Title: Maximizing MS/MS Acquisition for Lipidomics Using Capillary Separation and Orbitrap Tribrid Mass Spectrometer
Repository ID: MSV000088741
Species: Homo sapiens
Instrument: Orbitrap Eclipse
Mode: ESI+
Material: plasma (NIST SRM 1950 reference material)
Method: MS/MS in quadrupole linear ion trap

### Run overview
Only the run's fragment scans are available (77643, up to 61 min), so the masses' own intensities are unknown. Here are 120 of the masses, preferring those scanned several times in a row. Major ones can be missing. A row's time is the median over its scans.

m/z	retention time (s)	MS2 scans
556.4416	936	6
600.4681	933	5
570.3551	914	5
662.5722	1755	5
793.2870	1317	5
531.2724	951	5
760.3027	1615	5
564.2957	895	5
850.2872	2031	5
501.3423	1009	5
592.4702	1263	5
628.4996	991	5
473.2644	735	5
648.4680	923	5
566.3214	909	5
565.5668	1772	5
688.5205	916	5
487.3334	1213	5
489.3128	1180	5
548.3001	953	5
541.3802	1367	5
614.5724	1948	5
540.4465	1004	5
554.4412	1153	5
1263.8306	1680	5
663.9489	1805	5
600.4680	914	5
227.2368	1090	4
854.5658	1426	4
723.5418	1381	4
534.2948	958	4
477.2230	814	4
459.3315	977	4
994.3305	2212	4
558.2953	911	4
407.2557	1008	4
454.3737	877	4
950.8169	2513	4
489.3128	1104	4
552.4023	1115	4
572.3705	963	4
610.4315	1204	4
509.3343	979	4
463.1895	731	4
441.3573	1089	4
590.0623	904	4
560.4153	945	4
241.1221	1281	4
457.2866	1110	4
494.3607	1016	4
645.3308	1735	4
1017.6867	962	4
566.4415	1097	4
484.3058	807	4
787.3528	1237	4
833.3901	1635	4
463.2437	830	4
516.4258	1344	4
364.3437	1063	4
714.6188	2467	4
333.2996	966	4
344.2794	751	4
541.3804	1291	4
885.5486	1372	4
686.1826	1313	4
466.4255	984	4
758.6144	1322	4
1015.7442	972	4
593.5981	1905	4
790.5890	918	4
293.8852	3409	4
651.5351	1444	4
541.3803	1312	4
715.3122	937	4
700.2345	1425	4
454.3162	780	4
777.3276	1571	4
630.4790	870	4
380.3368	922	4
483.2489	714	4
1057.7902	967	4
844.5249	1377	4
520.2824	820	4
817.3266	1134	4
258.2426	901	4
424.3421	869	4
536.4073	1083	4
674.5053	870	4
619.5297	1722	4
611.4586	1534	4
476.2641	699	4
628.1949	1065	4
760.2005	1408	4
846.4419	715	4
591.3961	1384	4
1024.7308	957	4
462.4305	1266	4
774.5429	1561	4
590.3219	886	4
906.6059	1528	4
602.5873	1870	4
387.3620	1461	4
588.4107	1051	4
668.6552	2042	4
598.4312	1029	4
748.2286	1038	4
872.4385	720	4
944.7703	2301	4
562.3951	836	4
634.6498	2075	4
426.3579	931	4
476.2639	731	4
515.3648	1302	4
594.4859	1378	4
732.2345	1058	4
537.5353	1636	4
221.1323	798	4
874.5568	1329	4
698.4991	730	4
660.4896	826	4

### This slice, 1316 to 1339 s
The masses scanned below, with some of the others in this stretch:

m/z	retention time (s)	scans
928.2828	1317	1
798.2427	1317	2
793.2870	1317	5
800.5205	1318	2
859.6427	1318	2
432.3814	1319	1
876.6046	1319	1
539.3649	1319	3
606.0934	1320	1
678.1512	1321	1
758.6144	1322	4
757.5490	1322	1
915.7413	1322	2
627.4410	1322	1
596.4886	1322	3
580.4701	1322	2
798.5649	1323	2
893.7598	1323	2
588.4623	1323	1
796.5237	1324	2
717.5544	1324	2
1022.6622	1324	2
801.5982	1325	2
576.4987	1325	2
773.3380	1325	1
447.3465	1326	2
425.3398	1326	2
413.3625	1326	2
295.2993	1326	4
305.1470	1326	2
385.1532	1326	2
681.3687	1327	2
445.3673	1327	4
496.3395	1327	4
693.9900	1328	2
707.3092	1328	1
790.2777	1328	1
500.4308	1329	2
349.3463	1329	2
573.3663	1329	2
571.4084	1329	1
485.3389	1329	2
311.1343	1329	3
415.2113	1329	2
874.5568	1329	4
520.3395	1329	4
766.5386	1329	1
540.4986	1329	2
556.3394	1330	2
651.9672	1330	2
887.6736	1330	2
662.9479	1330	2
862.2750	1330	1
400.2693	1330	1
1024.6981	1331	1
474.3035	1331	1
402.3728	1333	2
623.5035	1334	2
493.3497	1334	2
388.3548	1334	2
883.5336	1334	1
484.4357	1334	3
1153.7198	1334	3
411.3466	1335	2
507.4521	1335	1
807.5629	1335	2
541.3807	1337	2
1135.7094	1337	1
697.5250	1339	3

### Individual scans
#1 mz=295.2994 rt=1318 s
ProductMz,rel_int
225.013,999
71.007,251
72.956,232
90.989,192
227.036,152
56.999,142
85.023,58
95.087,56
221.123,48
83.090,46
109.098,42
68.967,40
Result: Ion formula probably C20H39O+. This scan alone may not settle the call. Much of the strong signal is not assigned to this ion.

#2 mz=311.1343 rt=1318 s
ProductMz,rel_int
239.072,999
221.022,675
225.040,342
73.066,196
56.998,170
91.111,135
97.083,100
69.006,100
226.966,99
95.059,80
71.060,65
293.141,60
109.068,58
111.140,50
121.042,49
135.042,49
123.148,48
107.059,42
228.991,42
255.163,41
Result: Reads as metal adduct ion. This scan alone may not settle the call.

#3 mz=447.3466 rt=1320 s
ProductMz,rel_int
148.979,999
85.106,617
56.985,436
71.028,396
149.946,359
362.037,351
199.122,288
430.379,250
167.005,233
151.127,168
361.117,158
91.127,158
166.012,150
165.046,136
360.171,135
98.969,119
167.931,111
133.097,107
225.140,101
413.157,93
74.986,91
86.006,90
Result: Ion formula probably C28H47O4+. Much of the strong signal is not assigned to this ion.

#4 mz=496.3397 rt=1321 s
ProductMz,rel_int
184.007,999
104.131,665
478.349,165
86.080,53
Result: Ion formula C24H51NO7P+; adduct and structure open.

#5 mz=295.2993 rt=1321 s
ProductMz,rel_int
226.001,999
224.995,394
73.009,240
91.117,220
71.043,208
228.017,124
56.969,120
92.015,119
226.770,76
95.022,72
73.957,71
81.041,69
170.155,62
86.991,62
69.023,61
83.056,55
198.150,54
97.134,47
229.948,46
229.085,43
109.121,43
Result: Ion formula probably C20H39O+. This scan alone may not settle the call. Much of the strong signal is not assigned to this ion.

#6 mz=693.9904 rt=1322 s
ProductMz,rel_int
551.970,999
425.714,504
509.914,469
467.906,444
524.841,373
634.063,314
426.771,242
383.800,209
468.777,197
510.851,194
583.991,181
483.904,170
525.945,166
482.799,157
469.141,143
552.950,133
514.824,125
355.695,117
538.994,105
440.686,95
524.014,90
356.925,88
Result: Reads as inorganic or metal-containing ion.

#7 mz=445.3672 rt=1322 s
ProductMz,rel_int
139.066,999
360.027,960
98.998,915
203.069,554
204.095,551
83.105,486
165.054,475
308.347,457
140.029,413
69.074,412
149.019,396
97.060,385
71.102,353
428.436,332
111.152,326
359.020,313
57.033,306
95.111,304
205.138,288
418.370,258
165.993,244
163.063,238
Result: Ion formula probably C29H49O3+. Much of the strong signal is not assigned to this ion.

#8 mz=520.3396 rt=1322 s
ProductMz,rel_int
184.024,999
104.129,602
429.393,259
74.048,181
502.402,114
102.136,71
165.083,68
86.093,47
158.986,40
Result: Ion formula probably C26H51NO7P+.

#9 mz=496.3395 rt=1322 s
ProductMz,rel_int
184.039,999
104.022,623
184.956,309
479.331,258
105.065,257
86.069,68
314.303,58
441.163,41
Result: Ion formula C24H51NO7P+; adduct and structure open. This scan alone may not settle the call.

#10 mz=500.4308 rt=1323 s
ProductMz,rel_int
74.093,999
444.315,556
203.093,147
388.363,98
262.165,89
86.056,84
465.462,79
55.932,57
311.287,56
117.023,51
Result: Ion formula probably C29H58NO5+. Much of the strong signal is not assigned to this ion.

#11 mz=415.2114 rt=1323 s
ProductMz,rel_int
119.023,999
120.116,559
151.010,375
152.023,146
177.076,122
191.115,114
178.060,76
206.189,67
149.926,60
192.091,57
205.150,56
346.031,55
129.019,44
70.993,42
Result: Ion formula probably C24H31O6+. This scan alone may not settle the call. Much of the strong signal is not assigned to this ion.

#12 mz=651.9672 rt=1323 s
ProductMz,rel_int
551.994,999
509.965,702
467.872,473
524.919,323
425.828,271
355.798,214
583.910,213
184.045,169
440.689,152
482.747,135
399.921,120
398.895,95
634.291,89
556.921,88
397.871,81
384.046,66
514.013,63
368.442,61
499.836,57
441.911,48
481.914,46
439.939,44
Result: Reads as inorganic or metal-containing ion.

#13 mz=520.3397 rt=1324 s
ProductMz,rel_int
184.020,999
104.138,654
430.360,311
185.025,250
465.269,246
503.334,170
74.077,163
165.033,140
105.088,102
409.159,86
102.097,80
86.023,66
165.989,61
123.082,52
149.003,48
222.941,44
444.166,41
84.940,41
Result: Ion formula probably C26H51NO7P+. This scan alone may not settle the call. Much of the strong signal is not assigned to this ion.

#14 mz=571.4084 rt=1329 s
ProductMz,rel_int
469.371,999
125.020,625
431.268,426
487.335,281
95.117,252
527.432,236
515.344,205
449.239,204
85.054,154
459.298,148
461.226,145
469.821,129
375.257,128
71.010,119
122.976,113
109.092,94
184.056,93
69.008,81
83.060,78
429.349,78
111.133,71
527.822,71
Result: Losses from the precursor: C4H8 to 515.344.

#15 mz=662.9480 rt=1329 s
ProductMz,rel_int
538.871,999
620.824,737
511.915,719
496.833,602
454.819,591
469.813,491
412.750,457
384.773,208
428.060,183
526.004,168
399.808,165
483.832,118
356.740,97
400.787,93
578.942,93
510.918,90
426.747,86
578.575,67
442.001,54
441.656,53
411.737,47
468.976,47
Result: Reads as inorganic or metal-containing ion.

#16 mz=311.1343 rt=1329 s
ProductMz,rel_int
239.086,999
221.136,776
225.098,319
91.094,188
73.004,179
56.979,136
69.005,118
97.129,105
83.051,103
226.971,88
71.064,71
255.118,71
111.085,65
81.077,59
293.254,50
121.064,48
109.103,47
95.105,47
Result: Reads as siloxane background ion. This scan alone may not settle the call.

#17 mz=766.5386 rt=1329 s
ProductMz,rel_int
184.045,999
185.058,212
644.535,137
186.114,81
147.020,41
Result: Ion formula probably C43H77NO8P+.

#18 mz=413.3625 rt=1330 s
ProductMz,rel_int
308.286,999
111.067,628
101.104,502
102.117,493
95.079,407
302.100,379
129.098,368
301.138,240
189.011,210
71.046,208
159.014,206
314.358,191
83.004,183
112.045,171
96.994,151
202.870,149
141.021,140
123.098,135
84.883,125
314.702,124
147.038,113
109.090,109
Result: Ion formula C25H49O4+; adduct and structure open. This scan alone may not settle the call. Much of the strong signal is not assigned to this ion.

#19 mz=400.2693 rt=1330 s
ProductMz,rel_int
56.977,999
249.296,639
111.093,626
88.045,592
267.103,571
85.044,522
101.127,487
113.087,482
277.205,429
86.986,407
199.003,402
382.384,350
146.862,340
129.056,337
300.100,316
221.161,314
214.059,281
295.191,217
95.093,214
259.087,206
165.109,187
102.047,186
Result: Ion formula probably C21H38NO6+. Much of the strong signal is not assigned to this ion.

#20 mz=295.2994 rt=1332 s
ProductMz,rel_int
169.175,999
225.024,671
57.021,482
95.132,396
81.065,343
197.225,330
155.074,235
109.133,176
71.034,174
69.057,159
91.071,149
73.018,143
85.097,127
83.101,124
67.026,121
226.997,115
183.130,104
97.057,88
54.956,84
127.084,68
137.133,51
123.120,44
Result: Ion formula probably C20H39O+. This scan alone may not settle the call. Much of the strong signal is not assigned to this ion.

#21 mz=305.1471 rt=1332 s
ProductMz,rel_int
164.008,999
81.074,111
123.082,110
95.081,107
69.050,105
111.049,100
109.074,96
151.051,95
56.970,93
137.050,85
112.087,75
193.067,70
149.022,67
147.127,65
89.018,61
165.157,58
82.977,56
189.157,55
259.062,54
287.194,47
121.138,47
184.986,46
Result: Ion formula probably C14H22N2NaO4+. Another ion of the same compound would help confirm this.
Peaks: 164.008 = C6H5NaO4+•; 149.022 = C8H5O3+; 109.074 = C4H10N2Na+

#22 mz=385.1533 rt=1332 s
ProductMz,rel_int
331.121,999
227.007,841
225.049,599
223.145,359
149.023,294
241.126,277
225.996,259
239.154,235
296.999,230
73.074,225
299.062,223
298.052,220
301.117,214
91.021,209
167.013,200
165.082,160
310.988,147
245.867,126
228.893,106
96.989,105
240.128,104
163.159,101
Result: Losses from the precursor: 3 H2O to 331.121.

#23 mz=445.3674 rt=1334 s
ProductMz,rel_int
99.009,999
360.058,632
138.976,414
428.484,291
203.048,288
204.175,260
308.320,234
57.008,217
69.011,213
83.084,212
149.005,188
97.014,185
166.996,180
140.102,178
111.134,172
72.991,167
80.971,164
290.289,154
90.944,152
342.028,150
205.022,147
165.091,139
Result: Unassigned.

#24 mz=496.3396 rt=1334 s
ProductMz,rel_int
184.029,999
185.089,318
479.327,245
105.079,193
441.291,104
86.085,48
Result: Ion formula C24H51NO7P+; adduct and structure open. This scan alone may not settle the call.

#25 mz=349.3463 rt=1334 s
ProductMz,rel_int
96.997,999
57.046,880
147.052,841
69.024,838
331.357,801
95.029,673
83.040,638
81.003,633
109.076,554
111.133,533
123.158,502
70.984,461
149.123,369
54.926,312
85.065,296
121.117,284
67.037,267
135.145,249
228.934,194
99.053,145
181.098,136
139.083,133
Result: No annotation.

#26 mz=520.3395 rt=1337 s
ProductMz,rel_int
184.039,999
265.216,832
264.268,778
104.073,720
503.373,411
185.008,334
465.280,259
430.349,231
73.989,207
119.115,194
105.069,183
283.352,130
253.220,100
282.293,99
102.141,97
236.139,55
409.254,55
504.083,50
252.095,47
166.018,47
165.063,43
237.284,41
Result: Likely formula C26H50NO7P ([M+H]+, ion C26H51NO7P+). This scan alone may not settle the call.
Peaks: 265.216 = C17H29O2+; 264.268 = C18H34N+; 184.039 = C11H6NO2+; 105.069 = C8H9+

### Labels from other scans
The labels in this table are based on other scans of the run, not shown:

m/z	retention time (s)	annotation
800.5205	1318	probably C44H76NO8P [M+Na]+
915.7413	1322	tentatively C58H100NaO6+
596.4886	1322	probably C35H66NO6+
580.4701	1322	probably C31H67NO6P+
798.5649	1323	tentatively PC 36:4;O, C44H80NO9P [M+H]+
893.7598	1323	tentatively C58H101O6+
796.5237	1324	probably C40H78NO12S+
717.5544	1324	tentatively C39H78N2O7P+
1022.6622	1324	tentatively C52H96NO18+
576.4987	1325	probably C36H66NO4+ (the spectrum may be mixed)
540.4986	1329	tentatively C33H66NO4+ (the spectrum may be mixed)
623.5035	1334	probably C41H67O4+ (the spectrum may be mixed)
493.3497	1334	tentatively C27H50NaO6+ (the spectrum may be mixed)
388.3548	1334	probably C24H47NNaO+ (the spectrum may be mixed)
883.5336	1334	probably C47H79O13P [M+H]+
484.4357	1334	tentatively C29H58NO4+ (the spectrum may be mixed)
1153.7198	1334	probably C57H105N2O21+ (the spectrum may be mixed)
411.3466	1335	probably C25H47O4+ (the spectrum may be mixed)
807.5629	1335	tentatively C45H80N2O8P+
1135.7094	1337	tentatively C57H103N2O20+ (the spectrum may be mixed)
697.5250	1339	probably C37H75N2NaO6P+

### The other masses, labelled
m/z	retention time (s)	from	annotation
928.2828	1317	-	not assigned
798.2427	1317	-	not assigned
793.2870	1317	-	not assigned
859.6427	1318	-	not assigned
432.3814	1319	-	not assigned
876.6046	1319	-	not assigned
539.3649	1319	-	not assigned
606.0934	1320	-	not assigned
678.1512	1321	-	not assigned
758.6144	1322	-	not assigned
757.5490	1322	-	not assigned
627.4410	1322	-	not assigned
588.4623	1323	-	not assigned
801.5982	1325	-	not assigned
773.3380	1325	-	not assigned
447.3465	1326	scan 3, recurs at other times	tentatively C28H47O4+ (the spectrum may be mixed) (perhaps background, or a peak's tail)
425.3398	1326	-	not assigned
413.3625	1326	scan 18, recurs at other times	probably C25H49O4+ (the spectrum may be mixed) (perhaps background, or a peak's tail)
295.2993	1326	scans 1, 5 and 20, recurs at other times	tentatively C20H39O+ (the spectrum may be mixed) (perhaps background, or a peak's tail)
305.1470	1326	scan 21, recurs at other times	tentatively C14H22N2NaO4+ (perhaps background, or a peak's tail)
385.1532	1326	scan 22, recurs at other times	not assigned (perhaps background, or a peak's tail)
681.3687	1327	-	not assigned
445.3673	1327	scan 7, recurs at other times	tentatively C29H49O3+ (the spectrum may be mixed) (perhaps background, or a peak's tail)
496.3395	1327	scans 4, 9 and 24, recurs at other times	probably C24H51NO7P+ (perhaps background, or a peak's tail)
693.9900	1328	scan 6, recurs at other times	probably an inorganic or metal-containing ion (perhaps background, or a peak's tail)
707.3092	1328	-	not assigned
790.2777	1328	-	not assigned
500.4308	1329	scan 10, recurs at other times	tentatively C29H58NO5+ (the spectrum may be mixed) (perhaps background, or a peak's tail)
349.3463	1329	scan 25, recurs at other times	not assigned (perhaps background, or a peak's tail)
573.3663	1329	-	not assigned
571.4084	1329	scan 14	not assigned
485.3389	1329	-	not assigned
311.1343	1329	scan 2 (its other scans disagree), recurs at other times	probably a metal adduct ion (perhaps background, or a peak's tail)
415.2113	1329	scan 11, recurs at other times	tentatively C24H31O6+ (the spectrum may be mixed) (perhaps background, or a peak's tail)
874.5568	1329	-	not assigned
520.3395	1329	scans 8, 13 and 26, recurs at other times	probably C26H50NO7P [M+H]+ (perhaps background, or a peak's tail)
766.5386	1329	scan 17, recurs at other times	tentatively C43H77NO8P+ (perhaps background, or a peak's tail)
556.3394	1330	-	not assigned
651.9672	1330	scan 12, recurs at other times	probably an inorganic or metal-containing ion (perhaps background, or a peak's tail)
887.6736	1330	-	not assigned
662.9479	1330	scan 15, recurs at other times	probably an inorganic or metal-containing ion (perhaps background, or a peak's tail)
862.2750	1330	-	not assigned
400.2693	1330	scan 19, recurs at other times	tentatively C21H38NO6+ (the spectrum may be mixed) (perhaps background, or a peak's tail)
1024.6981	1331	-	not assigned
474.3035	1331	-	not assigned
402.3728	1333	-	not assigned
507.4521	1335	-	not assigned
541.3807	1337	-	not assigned